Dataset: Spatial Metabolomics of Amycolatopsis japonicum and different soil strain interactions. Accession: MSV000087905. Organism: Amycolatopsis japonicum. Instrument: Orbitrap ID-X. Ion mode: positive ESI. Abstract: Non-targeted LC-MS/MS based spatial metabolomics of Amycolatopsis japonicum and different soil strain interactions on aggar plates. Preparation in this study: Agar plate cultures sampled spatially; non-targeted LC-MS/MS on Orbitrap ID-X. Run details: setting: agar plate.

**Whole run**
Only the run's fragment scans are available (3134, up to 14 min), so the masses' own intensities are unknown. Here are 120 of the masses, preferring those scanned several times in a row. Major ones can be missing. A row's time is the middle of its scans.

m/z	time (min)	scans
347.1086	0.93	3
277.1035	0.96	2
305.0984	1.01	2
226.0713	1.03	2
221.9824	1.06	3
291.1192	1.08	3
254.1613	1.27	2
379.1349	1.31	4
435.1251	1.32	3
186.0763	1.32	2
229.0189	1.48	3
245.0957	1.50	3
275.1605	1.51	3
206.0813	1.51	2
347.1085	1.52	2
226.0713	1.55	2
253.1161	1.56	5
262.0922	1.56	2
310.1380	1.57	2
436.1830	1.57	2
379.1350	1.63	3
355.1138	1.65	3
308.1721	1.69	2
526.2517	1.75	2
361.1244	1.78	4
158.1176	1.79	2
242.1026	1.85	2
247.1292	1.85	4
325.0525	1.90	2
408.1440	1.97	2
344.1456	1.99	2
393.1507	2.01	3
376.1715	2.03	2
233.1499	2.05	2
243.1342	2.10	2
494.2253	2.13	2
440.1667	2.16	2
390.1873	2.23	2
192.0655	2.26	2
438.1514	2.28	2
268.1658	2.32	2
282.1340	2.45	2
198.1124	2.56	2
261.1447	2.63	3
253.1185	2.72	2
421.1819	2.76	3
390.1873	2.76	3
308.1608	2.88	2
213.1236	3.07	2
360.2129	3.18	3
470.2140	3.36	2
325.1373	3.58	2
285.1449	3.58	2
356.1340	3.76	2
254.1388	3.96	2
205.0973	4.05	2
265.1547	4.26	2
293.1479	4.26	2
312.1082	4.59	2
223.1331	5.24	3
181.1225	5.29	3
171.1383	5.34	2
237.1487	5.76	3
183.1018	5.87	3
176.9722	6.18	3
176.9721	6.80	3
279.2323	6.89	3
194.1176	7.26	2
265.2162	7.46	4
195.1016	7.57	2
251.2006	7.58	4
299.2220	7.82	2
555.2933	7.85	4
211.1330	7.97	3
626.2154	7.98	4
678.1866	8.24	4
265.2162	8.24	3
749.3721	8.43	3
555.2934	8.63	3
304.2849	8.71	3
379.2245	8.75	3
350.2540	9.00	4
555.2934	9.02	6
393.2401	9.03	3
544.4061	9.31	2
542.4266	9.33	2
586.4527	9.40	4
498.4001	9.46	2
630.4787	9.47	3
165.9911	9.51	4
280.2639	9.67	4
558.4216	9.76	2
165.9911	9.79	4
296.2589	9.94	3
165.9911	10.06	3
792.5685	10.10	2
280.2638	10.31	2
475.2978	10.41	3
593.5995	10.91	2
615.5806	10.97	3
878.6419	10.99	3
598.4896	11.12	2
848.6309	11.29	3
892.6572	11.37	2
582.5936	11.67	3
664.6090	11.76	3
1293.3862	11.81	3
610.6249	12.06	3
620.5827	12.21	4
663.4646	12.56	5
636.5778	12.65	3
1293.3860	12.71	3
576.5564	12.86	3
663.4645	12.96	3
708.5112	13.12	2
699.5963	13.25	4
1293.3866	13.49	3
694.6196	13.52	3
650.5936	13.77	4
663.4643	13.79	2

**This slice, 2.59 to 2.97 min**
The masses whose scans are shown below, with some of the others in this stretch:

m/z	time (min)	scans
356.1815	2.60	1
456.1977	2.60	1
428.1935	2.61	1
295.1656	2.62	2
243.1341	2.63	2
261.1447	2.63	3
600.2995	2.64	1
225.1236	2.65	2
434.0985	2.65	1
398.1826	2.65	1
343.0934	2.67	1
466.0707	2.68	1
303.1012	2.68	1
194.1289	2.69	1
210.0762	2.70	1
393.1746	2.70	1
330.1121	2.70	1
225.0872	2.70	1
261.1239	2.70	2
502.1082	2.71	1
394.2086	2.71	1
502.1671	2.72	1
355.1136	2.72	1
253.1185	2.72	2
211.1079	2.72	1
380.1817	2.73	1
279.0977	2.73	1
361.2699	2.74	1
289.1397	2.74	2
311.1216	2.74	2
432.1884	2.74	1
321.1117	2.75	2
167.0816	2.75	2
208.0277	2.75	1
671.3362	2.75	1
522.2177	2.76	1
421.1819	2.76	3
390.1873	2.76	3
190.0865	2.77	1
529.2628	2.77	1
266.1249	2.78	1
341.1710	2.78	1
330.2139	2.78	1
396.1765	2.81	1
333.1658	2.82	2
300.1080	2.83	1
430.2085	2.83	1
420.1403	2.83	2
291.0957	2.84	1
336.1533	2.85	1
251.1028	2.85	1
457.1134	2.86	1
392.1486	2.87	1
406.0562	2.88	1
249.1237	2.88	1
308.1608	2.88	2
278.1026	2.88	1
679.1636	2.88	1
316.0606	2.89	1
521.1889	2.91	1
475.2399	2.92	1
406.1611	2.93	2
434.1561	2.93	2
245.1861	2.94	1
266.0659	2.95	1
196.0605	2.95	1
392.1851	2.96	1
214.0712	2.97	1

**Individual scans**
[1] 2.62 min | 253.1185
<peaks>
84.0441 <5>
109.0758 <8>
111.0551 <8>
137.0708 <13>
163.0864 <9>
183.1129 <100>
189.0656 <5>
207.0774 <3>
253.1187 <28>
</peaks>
Best ion formula, uncertain: C12H17N2O4+.
Annotated peaks:
- 253.1187 = C12H17N2O4+ precursor
- 189.0656 = C10H9N2O2+
- 183.1129 = C9H15N2O2+ (C3H2O2 lost)
- 163.0864 = C9H11N2O+ (C3H6O3 lost)
- 137.0708 = C7H9N2O+ (C5H8O3 lost)
- 111.0551 = C5H7N2O+ (C7H10O3 lost)
- 109.0758 = C6H9N2+ (C6H8O4 lost)
- 84.0441 = C4H6NO+ (C8H11NO3 lost)

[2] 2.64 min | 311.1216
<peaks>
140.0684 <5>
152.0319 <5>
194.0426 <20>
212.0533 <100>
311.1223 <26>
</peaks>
Ion C12H20N2NaO6+, likely [M+Na]+ of C12H20N2O6; structure open. Likely class: Carboxylic acids and derivatives.
Ranked candidates for C12H20N2O6 [M+Na]+:
- CC(=O)NC(CCC(=O)NC(C(=O)O)C(C)C)C(=O)O (in silico) 19%
- CCCC(NC(=O)CCC(NC(C)=O)C(=O)O)C(=O)O 8%
- something else 73%
Annotated peaks:
- 311.1223 = C12H20N2NaO6+ precursor
- 212.0533 = C7H11NNaO5+ (C5H9NO lost)
- 194.0426 = C7H9NNaO4+ (C5H11NO2 lost)
- 152.0319 = C5H7NNaO3+ (C7H13NO3 lost)
- 140.0684 = C5H11NNaO2+ (C7H9NO4 lost)

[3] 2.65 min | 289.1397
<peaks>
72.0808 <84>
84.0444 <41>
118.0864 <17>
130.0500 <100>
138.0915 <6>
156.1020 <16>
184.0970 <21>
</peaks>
Appears at about the same time as scan 2, and together they fit one molecule, C12H20N2O6, as [M+Na]+ there and [M+H]+ here. So this ion is probably C12H21N2O6+.
Ranked candidates for C12H20N2O6 [M+H]+:
- CC(=O)NC(CCC(=O)NC(C(=O)O)C(C)C)C(=O)O (in silico) 22%
- something else 78%
Annotated peaks:
- 184.0970 = C9H14NO3+ (C3H7NO3 lost)
- 156.1020 = C8H14NO2+ (C4H7NO4 lost)
- 138.0915 = C8H12NO+ (C4H9NO5 lost)
- 130.0500 = C5H8NO3+ (C7H13NO3 lost)
- 118.0864 = C5H12NO2+ (C7H9NO4 lost)
- 84.0444 = C4H6NO+
- 72.0808 = C4H10N+

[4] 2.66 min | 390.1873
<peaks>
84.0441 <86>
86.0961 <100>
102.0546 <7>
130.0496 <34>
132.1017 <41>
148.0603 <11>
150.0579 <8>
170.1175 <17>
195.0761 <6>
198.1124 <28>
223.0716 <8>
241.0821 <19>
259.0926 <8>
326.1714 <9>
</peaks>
Ion C16H28N3O8+, likely [M+H]+ of C16H27N3O8; structure open. Likely class: Carboxylic acids and derivatives.
Annotated peaks:
- 326.1714 = C15H24N3O5+ (CH2O2 + H2O lost)
- 259.0926 = C10H15N2O6+ (C6H13NO2 lost)
- 241.0821 = C10H13N2O5+ (C6H15NO3 lost)
- 198.1124 = C10H16NO3+ (C6H12N2O5 lost)
- 195.0761 = C9H11N2O3+ (C7H17NO5 lost)
- 170.1175 = C9H16NO2+
- 148.0603 = C5H10NO4+
- 132.1017 = C6H14NO2+
- 130.0496 = C5H8NO3+
- 102.0546 = C4H8NO2+
- 86.0961 = C5H12N+
- 84.0441 = C4H6NO+

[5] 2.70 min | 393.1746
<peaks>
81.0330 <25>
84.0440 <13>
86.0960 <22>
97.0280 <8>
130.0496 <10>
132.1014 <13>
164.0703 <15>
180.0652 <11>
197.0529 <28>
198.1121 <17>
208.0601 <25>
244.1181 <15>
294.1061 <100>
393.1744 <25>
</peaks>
Small ions: 130.0496 C5H8NO3+, 97.0280 C5H5O2+, 86.0960 C5H12N+, 84.0440 C4H6NO+. Formula: undetermined. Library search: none.

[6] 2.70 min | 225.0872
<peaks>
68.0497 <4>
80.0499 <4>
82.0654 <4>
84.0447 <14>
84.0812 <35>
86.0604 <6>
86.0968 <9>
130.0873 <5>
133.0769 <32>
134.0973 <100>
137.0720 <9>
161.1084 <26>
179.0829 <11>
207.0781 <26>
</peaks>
Ion C10H13N2O4+, likely [M+H]+ of C10H12N2O4; structure open. This scan alone may not settle the call.
Ranked candidates for C10H12N2O4 [M+H]+:
- 3-[5-(2-carboxyethyl)pyrazin-2-yl]propanoic acid, O=C(O)CCc1cnc(CCC(=O)O)cn1 37%
- something else 63%
Annotated peaks:
- 134.0973 = C9H12N+ (CHNO4 lost)
- 133.0769 = C8H9N2+ (C2H4O4 lost)
- 86.0604 = C4H8NO+ (C6H5NO3 lost)
- 84.0812 = C5H10N+ (C5H3NO4 lost)
- 84.0447 = C4H6NO+ (C6H7NO3 lost)
- 80.0499 = C5H6N+ (C5H7NO4 lost)
- 68.0497 = C4H6N+ (C6H7NO4 lost)

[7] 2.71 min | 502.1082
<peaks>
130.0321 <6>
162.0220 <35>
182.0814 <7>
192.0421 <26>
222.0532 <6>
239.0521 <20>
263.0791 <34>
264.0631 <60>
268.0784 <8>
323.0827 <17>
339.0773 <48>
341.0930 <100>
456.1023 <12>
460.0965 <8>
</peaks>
Mass differences fit CH2O2 to 456.1023. Formula: undetermined. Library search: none.

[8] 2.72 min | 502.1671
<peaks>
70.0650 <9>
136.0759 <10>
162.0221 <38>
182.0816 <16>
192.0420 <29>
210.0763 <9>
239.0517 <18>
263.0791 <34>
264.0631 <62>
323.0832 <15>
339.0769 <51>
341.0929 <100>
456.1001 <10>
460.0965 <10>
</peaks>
Small ions: 136.0759 C8H10NO+, 70.0650 C4H8N+. Formula: undetermined. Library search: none.

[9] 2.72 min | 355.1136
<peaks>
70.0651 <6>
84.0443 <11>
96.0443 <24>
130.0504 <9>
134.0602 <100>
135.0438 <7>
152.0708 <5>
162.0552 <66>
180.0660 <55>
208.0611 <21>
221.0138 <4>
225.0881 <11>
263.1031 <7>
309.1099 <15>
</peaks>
Best ion formula, uncertain: C15H19N2O8+.
Annotated peaks:
- 263.1031 = C13H15N2O4+ (C2H4O4 lost)
- 208.0611 = C10H10NO4+ (C5H9NO4 lost)
- 180.0660 = C9H10NO3+ (C6H9NO5 lost)
- 162.0552 = C9H8NO2+ (C6H11NO6 lost)
- 152.0708 = C8H10NO2+
- 135.0438 = C8H7O2+
- 134.0602 = C8H8NO+
- 130.0504 = C5H8NO3+
- 96.0443 = C5H6NO+
- 84.0443 = C4H6NO+
- 70.0651 = C4H8N+

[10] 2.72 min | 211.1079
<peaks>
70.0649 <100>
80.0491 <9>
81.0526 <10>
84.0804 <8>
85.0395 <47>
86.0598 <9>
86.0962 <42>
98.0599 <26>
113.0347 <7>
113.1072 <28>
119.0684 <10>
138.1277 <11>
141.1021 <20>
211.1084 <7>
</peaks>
Ion C10H15N2O3+, likely [M+H]+ of C10H14N2O3; structure open. Likely class: Carboxylic acids and derivatives.
Ranked candidates for C10H14N2O3 [M+H]+:
- CC(=O)N1C(=O)C2CCCN2C(=O)C1C 6%
- Cyclic-Pro-hyp, O=C1C2CC(O)CN2C(=O)C2CCCN12 4%
- something else 90%
Annotated peaks:
- 211.1084 = C10H15N2O3+ precursor
- 141.1021 = C7H13N2O+ (C3H2O2 lost)
- 113.1072 = C6H13N2+ (C4H2O3 lost)
- 113.0347 = C4H5N2O2+ (C6H10O lost)
- 98.0599 = C5H8NO+ (C5H7NO2 lost)
- 86.0962 = C5H12N+ (C5H3NO3 lost)
- 86.0598 = C4H8NO+ (C6H7NO2 lost)
- 85.0395 = C3H5N2O+ (C7H10O2 lost)
- 84.0804 = C5H10N+ (C5H5NO3 lost)
- 80.0491 = C5H6N+ (C5H9NO3 lost)
- 70.0649 = C4H8N+ (C6H7NO3 lost)

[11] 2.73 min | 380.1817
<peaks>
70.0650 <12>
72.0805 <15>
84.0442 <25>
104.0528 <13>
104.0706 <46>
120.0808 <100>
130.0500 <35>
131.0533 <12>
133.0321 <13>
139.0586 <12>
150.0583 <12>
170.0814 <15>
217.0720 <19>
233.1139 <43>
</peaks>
Ion C18H26N3O6+, likely [M+H]+ of C18H25N3O6; structure open. Likely class: Carboxylic acids and derivatives.
Ranked candidates for C18H25N3O6 [M+H]+:
- NC(Cc1ccccc1)C(=O)NC(CCC(=O)NCCCC(=O)O)C(=O)O (in silico) 11%
- something else 89%
Annotated peaks:
- 233.1139 = C9H17N2O5+ (C9H9NO lost)
- 170.0814 = C8H12NO3+
- 130.0500 = C5H8NO3+
- 120.0808 = C8H10N+
- 104.0706 = C4H10NO2+
- 84.0442 = C4H6NO+
- 72.0805 = C4H10N+
- 70.0650 = C4H8N+

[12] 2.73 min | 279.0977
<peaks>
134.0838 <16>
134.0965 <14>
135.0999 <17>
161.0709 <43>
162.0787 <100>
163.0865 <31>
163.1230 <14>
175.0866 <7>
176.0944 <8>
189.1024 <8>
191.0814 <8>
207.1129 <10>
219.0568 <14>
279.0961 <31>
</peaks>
Best ion formula, uncertain: C13H15N2O5+.
Annotated peaks:
- 279.0961 = C13H15N2O5+ precursor
- 207.1129 = C11H15N2O2+ (C2O3 lost)
- 191.0814 = C10H11N2O2+ (C3H4O3 lost)
- 189.1024 = C11H13N2O+ (C2H2O4 lost)
- 175.0866 = C10H11N2O+ (C3H4O4 lost)
- 163.1230 = C10H15N2+ (C3O5 lost)
- 163.0865 = C9H11N2O+ (C4H4O4 lost)
- 162.0787 = C9H10N2O+•
- 161.0709 = C9H9N2O+ (C4H6O4 lost)
- 134.0965 = C9H12N+ (C4H3NO5 lost)
- 134.0838 = C8H10N2+•

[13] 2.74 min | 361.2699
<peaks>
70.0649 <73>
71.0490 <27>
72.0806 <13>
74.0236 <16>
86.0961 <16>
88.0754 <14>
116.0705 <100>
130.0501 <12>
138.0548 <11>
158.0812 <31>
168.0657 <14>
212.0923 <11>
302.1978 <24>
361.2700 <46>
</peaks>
Best ion formula, uncertain: C18H37N2O5+.
Annotated peaks:
- 361.2700 = C18H37N2O5+ precursor
- 168.0657 = C8H10NO3+
- 158.0812 = C7H12NO3+
- 138.0548 = C7H8NO2+
- 130.0501 = C5H8NO3+
- 116.0705 = C5H10NO2+
- 88.0754 = C4H10NO+
- 86.0961 = C5H12N+
- 74.0236 = C2H4NO2+
- 72.0806 = C4H10N+
- 71.0490 = C4H7O+
- 70.0649 = C4H8N+

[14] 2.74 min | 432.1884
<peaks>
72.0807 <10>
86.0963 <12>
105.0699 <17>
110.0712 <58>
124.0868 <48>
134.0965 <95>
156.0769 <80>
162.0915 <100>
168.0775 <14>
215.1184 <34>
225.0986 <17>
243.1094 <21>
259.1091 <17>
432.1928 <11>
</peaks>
Ion C20H26N5O6+, likely [M+H]+ of C20H25N5O6; structure open. Likely class: Carboxylic acids and derivatives.
Annotated peaks:
- 243.1094 = C9H15N4O4+ (C11H11NO2 lost)
- 225.0986 = C9H13N4O3+
- 215.1184 = C13H15N2O+
- 168.0775 = C7H10N3O2+
- 162.0915 = C10H12NO+
- 156.0769 = C6H10N3O2+
- 134.0965 = C9H12N+
- 124.0868 = C6H10N3+
- 110.0712 = C5H8N3+
- 105.0699 = C8H9+
- 86.0963 = C5H12N+
- 72.0807 = C4H10N+

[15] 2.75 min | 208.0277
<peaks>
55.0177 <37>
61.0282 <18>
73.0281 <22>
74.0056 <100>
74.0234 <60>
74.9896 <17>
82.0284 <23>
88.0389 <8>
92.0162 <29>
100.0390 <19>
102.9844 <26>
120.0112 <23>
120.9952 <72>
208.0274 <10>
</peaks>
Best ion formula, uncertain: C6H10NO5S+. Likely class: Carboxylic acids and derivatives.
Annotated peaks:
- 208.0274 = C6H10NO5S+ precursor
- 120.9952 = C3H5O3S+ (C3H5NO2 lost)
- 120.0112 = C3H6NO2S+ (C3H4O3 lost)
- 102.9844 = C3H3O2S+ (C3H7NO3 lost)
- 100.0390 = C4H6NO2+ (C2H4O3S lost)
- 92.0162 = C2H6NOS+ (C4H4O4 lost)
- 88.0389 = C3H6NO2+ (C3H4O3S lost)
- 82.0284 = C4H4NO+ (C2H6O4S lost)
- 74.9896 = C2H3OS+ (C4H7NO4 lost)
- 74.0234 = C2H4NO2+ (C4H6O3S lost)
- 74.0056 = C2H4NS+ (C4H6O5 lost)
- 73.0281 = C3H5O2+ (C3H5NO3S lost)
- 61.0282 = C2H5O2+ (C4H5NO3S lost)
- 55.0177 = C3H3O+ (C3H7NO4S lost)

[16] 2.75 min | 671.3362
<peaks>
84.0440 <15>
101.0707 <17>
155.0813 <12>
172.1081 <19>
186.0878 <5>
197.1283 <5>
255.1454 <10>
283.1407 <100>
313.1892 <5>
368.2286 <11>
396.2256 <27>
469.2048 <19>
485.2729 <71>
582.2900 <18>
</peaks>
Small ions: 172.1081 C7H14N3O2+, 155.0813 C7H11N2O2+, 101.0707 C4H9N2O+, 84.0440 C4H6NO+. Formula: undetermined. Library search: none.

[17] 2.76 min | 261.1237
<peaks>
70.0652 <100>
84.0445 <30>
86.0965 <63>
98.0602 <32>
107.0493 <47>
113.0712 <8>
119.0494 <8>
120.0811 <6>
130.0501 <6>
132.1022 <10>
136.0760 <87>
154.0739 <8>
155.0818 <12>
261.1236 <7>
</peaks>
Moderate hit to cyclo(tyrosyl-prolyl), O=C1C(Cc2ccc(O)cc2)N=C(O)C2CCCN12; C14H16N2O3 as [M+H]+. The formula is firmer than the structure.
Annotated peaks:
- 261.1236 = C14H17N2O3+ precursor
- 155.0818 = C7H11N2O2+ (C7H6O lost)
- 136.0760 = C8H10NO+ (C6H7NO2 lost)
- 119.0494 = C8H7O+ (C6H10N2O2 lost)
- 113.0712 = C5H9N2O+ (C9H8O2 lost)
- 107.0493 = C7H7O+ (C7H10N2O2 lost)
- 98.0602 = C5H8NO+ (C9H9NO2 lost)
- 70.0652 = C4H8N+ (C10H9NO3 lost)

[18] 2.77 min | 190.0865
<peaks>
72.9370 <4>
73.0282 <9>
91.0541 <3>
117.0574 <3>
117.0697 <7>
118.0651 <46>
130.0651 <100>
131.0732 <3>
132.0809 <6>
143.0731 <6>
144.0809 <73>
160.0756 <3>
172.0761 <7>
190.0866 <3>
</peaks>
Level 3: related to the [M+H]+ ion of Indolelactic acid, O=C(O)C(O)Cc1c[nH]c2ccccc12, with -O (-15.9949 Da). 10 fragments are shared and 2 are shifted. So [M+H]+ of C11H11NO2. Treat the relationship as a lead only.
Annotated peaks:
- 190.0866 = C11H12NO2+ precursor
- 172.0761 = C11H10NO+ (H2O lost)
- 160.0756 = C10H10NO+ (CH2O lost)
- 144.0809 = C10H10N+ (CH2O2 lost)
- 132.0809 = C9H10N+ (C2H2O2 lost)
- 130.0651 = C9H8N+ (C2H4O2 lost)
- 118.0651 = C8H8N+ (C3H4O2 lost)
- 117.0697 = C9H9+ (C2H3NO2 lost)
- 91.0541 = C7H7+ (C4H5NO2 lost)

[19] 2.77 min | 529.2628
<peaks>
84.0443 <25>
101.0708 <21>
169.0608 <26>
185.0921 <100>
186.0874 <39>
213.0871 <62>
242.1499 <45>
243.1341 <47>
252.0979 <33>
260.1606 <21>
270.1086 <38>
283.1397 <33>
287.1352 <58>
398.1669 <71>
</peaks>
Ion C22H37N6O9+, likely [M+H]+ of C22H36N6O9; structure open. Likely class: Carboxylic acids and derivatives.
Annotated peaks:
- 398.1669 = C16H24N5O7+ (C6H13NO2 lost)
- 287.1352 = C11H19N4O5+
- 270.1086 = C11H16N3O5+
- 260.1606 = C11H22N3O4+
- 252.0979 = C11H14N3O4+
- 243.1341 = C11H19N2O4+
- 242.1499 = C11H20N3O3+
- 213.0871 = C9H13N2O4+
- 186.0874 = C7H12N3O3+
- 185.0921 = C8H13N2O3+
- 169.0608 = C7H9N2O3+
- 101.0708 = C4H9N2O+
- 84.0443 = C4H6NO+

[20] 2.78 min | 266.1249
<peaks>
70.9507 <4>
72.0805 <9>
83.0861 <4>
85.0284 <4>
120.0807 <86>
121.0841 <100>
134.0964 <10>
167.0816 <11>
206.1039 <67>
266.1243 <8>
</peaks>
Best ion formula, uncertain: C11H16N5O3+.
Annotated peaks:
- 266.1243 = C11H16N5O3+ precursor
- 206.1039 = C9H12N5O+ (C2H4O2 lost)
- 167.0816 = C8H11N2O2+ (C3H5N3O lost)
- 134.0964 = C9H12N+ (C2H4N4O3 lost)
- 120.0807 = C8H10N+ (C3H6N4O3 lost)
- 85.0284 = C4H5O2+ (C7H11N5O lost)
- 83.0861 = C6H11+ (C5H5N5O3 lost)
- 72.0805 = C4H10N+ (C7H6N4O3 lost)

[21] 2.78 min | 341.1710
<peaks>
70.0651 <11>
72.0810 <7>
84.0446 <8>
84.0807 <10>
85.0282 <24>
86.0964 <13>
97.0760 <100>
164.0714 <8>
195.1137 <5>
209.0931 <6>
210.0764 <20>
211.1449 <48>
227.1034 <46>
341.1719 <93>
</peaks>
Ion formula C16H25N2O6+; adduct and structure open. Likely class: Carboxylic acids and derivatives.
Annotated peaks:
- 341.1719 = C16H25N2O6+ precursor
- 227.1034 = C10H15N2O4+ (C6H10O2 lost)
- 211.1449 = C11H19N2O2+ (C5H6O4 lost)
- 210.0764 = C10H12NO4+ (C6H13NO2 lost)
- 195.1137 = C10H15N2O2+ (C6H10O4 lost)
- 164.0714 = C9H10NO2+ (C7H15NO4 lost)
- 97.0760 = C5H9N2+
- 86.0964 = C5H12N+
- 85.0282 = C4H5O2+
- 84.0807 = C5H10N+
- 84.0446 = C4H6NO+
- 72.0810 = C4H10N+
- 70.0651 = C4H8N+

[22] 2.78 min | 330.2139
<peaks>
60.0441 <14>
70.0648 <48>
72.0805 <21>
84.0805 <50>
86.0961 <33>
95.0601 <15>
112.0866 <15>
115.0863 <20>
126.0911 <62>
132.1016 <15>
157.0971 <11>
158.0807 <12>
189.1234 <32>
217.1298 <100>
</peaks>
Ion C14H28N5O4+, likely [M+H]+ of C14H27N5O4; structure open.
Annotated peaks:
- 217.1298 = C8H17N4O3+ (C6H11NO lost)
- 189.1234 = C8H17N2O3+ (C6H11N3O lost)
- 158.0807 = C7H12NO3+ (C7H16N4O lost)
- 157.0971 = C7H13N2O2+ (C7H15N3O2 lost)
- 132.1016 = C6H14NO2+ (C8H14N4O2 lost)
- 126.0911 = C7H12NO+
- 115.0863 = C5H11N2O+
- 112.0866 = C5H10N3+
- 95.0601 = C5H7N2+
- 86.0961 = C5H12N+
- 84.0805 = C5H10N+
- 72.0805 = C4H10N+
- 70.0648 = C4H8N+
- 60.0441 = C2H6NO+

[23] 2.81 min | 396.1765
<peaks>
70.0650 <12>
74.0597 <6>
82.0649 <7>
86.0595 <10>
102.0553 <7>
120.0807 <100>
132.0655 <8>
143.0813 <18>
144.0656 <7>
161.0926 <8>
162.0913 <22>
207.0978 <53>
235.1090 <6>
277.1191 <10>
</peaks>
Ion C18H26N3O7+, likely [M+H]+ of C18H25N3O7; structure open.
Annotated peaks:
- 277.1191 = C14H17N2O4+ (C4H9NO3 lost)
- 207.0978 = C7H15N2O5+ (C11H11NO2 lost)
- 162.0913 = C10H12NO+
- 161.0926 = C6H13N2O3+
- 144.0656 = C6H10NO3+
- 143.0813 = C6H11N2O2+
- 132.0655 = C5H10NO3+
- 120.0807 = C8H10N+
- 102.0553 = C4H8NO2+
- 86.0595 = C4H8NO+
- 82.0649 = C5H8N+
- 74.0597 = C3H8NO+
- 70.0650 = C4H8N+

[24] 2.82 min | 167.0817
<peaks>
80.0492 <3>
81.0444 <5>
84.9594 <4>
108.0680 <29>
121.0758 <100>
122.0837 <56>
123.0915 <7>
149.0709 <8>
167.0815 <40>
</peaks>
Level 3: related to the [M+H]+ ion of Trigonelline, C[n+]1cccc(C(=O)[O-])c1, with +CH3N (+29.0265 Da). (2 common, 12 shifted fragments) So [M+H]+ of C8H10N2O2. Treat the relationship as a lead only.
Annotated peaks:
- 167.0815 = C8H11N2O2+ precursor
- 149.0709 = C8H9N2O+ (H2O lost)
- 123.0915 = C7H11N2+ (CO2 lost)
- 122.0837 = C7H10N2+•
- 121.0758 = C7H9N2+ (CH2O2 lost)
- 108.0680 = C6H8N2+•
- 80.0492 = C5H6N+ (C3H5NO2 lost)

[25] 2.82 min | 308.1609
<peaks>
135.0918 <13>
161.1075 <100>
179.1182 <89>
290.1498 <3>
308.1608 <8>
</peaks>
Best ion formula, uncertain: C15H22N3O4+.
Annotated peaks:
- 308.1608 = C15H22N3O4+ precursor
- 179.1182 = C10H15N2O+ (C5H7NO3 lost)
- 161.1075 = C10H13N2+ (C5H9NO4 lost)
- 135.0918 = C8H11N2+ (C7H11NO4 lost)

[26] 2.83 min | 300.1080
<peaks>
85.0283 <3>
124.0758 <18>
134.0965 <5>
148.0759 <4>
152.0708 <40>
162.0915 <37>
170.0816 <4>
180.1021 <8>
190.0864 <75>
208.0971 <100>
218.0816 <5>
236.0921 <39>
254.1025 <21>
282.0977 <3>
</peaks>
Ion C13H18NO7+, likely [M+H]+ of C13H17NO7; structure open.
Annotated peaks:
- 254.1025 = C12H16NO5+ (CH2O2 lost)
- 236.0921 = C12H14NO4+ (CH2O2 + H2O lost)
- 218.0816 = C12H12NO3+
- 208.0971 = C11H14NO3+ (C2H4O4 lost)
- 190.0864 = C11H12NO2+ (C2H6O5 lost)
- 180.1021 = C10H14NO2+ (C3H4O5 lost)
- 170.0816 = C8H12NO3+ (C5H6O4 lost)
- 162.0915 = C10H12NO+ (C3H6O6 lost)
- 152.0708 = C8H10NO2+ (C5H8O5 lost)
- 134.0965 = C9H12N+ (C4H6O7 lost)
- 124.0758 = C7H10NO+ (C6H8O6 lost)

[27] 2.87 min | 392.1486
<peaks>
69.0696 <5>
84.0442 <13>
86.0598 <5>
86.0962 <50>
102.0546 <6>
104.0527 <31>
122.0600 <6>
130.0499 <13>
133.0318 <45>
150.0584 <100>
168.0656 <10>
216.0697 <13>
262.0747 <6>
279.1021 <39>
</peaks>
Ion C15H26N3O7S+, likely [M+H]+ of C15H25N3O7S; structure open. Likely class: Carboxylic acids and derivatives.
Ranked candidates for C15H25N3O7S [M+H]+:
- CSCCC(NC(=O)CCC(NC(=O)C(C)NC(C)=O)C(=O)O)C(=O)O (in silico) 16%
- something else 84%
Annotated peaks:
- 262.0747 = C10H16NO5S+ (C5H10N2O2 lost)
- 216.0697 = C9H14NO3S+ (C6H12N2O4 lost)
- 168.0656 = C8H10NO3+
- 150.0584 = C5H12NO2S+
- 133.0318 = C5H9O2S+
- 130.0499 = C5H8NO3+
- 122.0600 = C7H8NO+
- 104.0527 = C4H10NS+
- 102.0546 = C4H8NO2+
- 86.0962 = C5H12N+
- 86.0598 = C4H8NO+
- 84.0442 = C4H6NO+
- 69.0696 = C5H9+

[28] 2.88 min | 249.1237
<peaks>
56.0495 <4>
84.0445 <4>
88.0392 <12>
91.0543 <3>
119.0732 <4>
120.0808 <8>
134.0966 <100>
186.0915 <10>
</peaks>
Ion C13H17N2O3+, likely [M+H]+ of C13H16N2O3; structure open.
Annotated peaks:
- 186.0915 = C12H12NO+ (CH5NO2 lost)
- 134.0966 = C9H12N+ (C4H5NO3 lost)
- 120.0808 = C8H10N+ (C5H7NO3 lost)
- 88.0392 = C3H6NO2+ (C10H11NO lost)
- 84.0445 = C4H6NO+ (C9H11NO2 lost)
- 56.0495 = C3H6N+ (C10H11NO3 lost)

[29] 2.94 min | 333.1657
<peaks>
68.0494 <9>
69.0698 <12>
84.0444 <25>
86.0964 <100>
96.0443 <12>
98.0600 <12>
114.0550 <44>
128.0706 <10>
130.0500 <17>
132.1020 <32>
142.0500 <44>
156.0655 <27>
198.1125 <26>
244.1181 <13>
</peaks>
Ion C14H25N2O7+, likely [M+H]+ of C14H24N2O7; structure open. Likely class: Carboxylic acids and derivatives.
Annotated peaks:
- 244.1181 = C11H18NO5+ (C3H7NO2 lost)
- 198.1125 = C10H16NO3+ (C4H9NO4 lost)
- 156.0655 = C7H10NO3+ (C7H15NO4 lost)
- 142.0500 = C6H8NO3+ (C8H17NO4 lost)
- 132.1020 = C6H14NO2+
- 130.0500 = C5H8NO3+
- 128.0706 = C6H10NO2+
- 114.0550 = C5H8NO2+
- 98.0600 = C5H8NO+
- 96.0443 = C5H6NO+
- 86.0964 = C5H12N+
- 84.0444 = C4H6NO+
- 69.0698 = C5H9+
- 68.0494 = C4H6N+

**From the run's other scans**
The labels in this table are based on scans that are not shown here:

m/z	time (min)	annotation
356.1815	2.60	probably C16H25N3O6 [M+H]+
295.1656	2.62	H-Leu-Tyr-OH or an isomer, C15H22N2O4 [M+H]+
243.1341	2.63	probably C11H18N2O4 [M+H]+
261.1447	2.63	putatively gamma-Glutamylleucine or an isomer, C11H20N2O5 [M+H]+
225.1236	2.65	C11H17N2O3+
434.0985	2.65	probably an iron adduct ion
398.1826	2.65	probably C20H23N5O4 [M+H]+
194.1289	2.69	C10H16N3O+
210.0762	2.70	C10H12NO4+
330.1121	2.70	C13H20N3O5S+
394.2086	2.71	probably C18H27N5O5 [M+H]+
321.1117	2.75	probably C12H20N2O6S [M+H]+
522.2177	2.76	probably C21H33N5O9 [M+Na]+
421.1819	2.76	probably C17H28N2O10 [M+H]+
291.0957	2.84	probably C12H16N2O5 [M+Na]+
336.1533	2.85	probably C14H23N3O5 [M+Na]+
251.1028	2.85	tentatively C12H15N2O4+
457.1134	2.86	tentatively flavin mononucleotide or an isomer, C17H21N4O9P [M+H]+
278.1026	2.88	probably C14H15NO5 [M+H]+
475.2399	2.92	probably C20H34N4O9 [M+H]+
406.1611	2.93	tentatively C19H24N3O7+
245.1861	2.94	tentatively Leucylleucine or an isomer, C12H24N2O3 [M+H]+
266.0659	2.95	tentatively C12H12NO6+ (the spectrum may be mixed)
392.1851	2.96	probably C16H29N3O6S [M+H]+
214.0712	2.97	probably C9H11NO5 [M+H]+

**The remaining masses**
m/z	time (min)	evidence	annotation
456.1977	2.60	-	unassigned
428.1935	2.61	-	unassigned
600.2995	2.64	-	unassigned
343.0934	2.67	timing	probably [M+Na]+ of the molecule that gives 321.1117 (C12H20N2O6S)
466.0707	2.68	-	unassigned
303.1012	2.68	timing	probably [M+H-H2O]+ of the molecule that gives 321.1117 (C12H20N2O6S)
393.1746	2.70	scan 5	unassigned
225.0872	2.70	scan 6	probably C10H12N2O4 [M+H]+
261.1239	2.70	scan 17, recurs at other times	tentatively cyclo(tyrosyl-prolyl) or an isomer, C14H16N2O3 [M+H]+ (perhaps background, or a peak's tail)
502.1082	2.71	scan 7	unassigned
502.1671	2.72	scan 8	unassigned
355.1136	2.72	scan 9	tentatively C15H19N2O8+
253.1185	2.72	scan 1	tentatively C12H17N2O4+
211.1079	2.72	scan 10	probably C10H14N2O3 [M+H]+
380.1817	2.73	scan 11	probably C18H25N3O6 [M+H]+
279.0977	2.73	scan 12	tentatively C13H15N2O5+
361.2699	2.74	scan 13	tentatively C18H37N2O5+
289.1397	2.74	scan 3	probably C12H20N2O6 [M+H]+
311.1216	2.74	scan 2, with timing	probably [M+Na]+ of the molecule that gives 289.1397 (C12H20N2O6)
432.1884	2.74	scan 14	probably C20H25N5O6 [M+H]+
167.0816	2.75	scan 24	probably C8H10N2O2 [M+H]+
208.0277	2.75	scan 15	tentatively C6H10NO5S+
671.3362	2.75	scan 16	unassigned
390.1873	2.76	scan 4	probably C16H27N3O8 [M+H]+
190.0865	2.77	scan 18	probably C11H11NO2 [M+H]+
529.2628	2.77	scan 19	probably C22H36N6O9 [M+H]+
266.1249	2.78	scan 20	tentatively C11H16N5O3+
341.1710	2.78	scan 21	C16H25N2O6+
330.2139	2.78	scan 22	probably C14H27N5O4 [M+H]+
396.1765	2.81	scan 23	probably C18H25N3O7 [M+H]+
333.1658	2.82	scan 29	probably C14H24N2O7 [M+H]+
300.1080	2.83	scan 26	probably C13H17NO7 [M+H]+
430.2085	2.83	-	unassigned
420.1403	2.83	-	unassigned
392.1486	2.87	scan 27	probably C15H25N3O7S [M+H]+
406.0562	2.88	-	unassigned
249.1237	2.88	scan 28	probably C13H16N2O3 [M+H]+
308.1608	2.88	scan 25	tentatively C15H22N3O4+
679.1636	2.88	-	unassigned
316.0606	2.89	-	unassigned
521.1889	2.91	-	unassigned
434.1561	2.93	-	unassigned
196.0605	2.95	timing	probably [M+H-H2O]+ of the molecule that gives 214.0712 (C9H11NO5)

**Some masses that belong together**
- At 2.74 min, 2 masses probably come from one molecule, C12H20N2O6: 289.1397 [M+H]+ and 311.1216 [M+Na]+.
- At 2.75 min, 3 masses probably come from one molecule, C12H20N2O6S: 321.1117 [M+H]+, 343.0934 [M+Na]+ and 303.1012 [M+H-H2O]+.
- At 2.97 min, 2 masses probably come from one molecule, C9H11NO5: 214.0712 [M+H]+ and 196.0605 [M+H-H2O]+.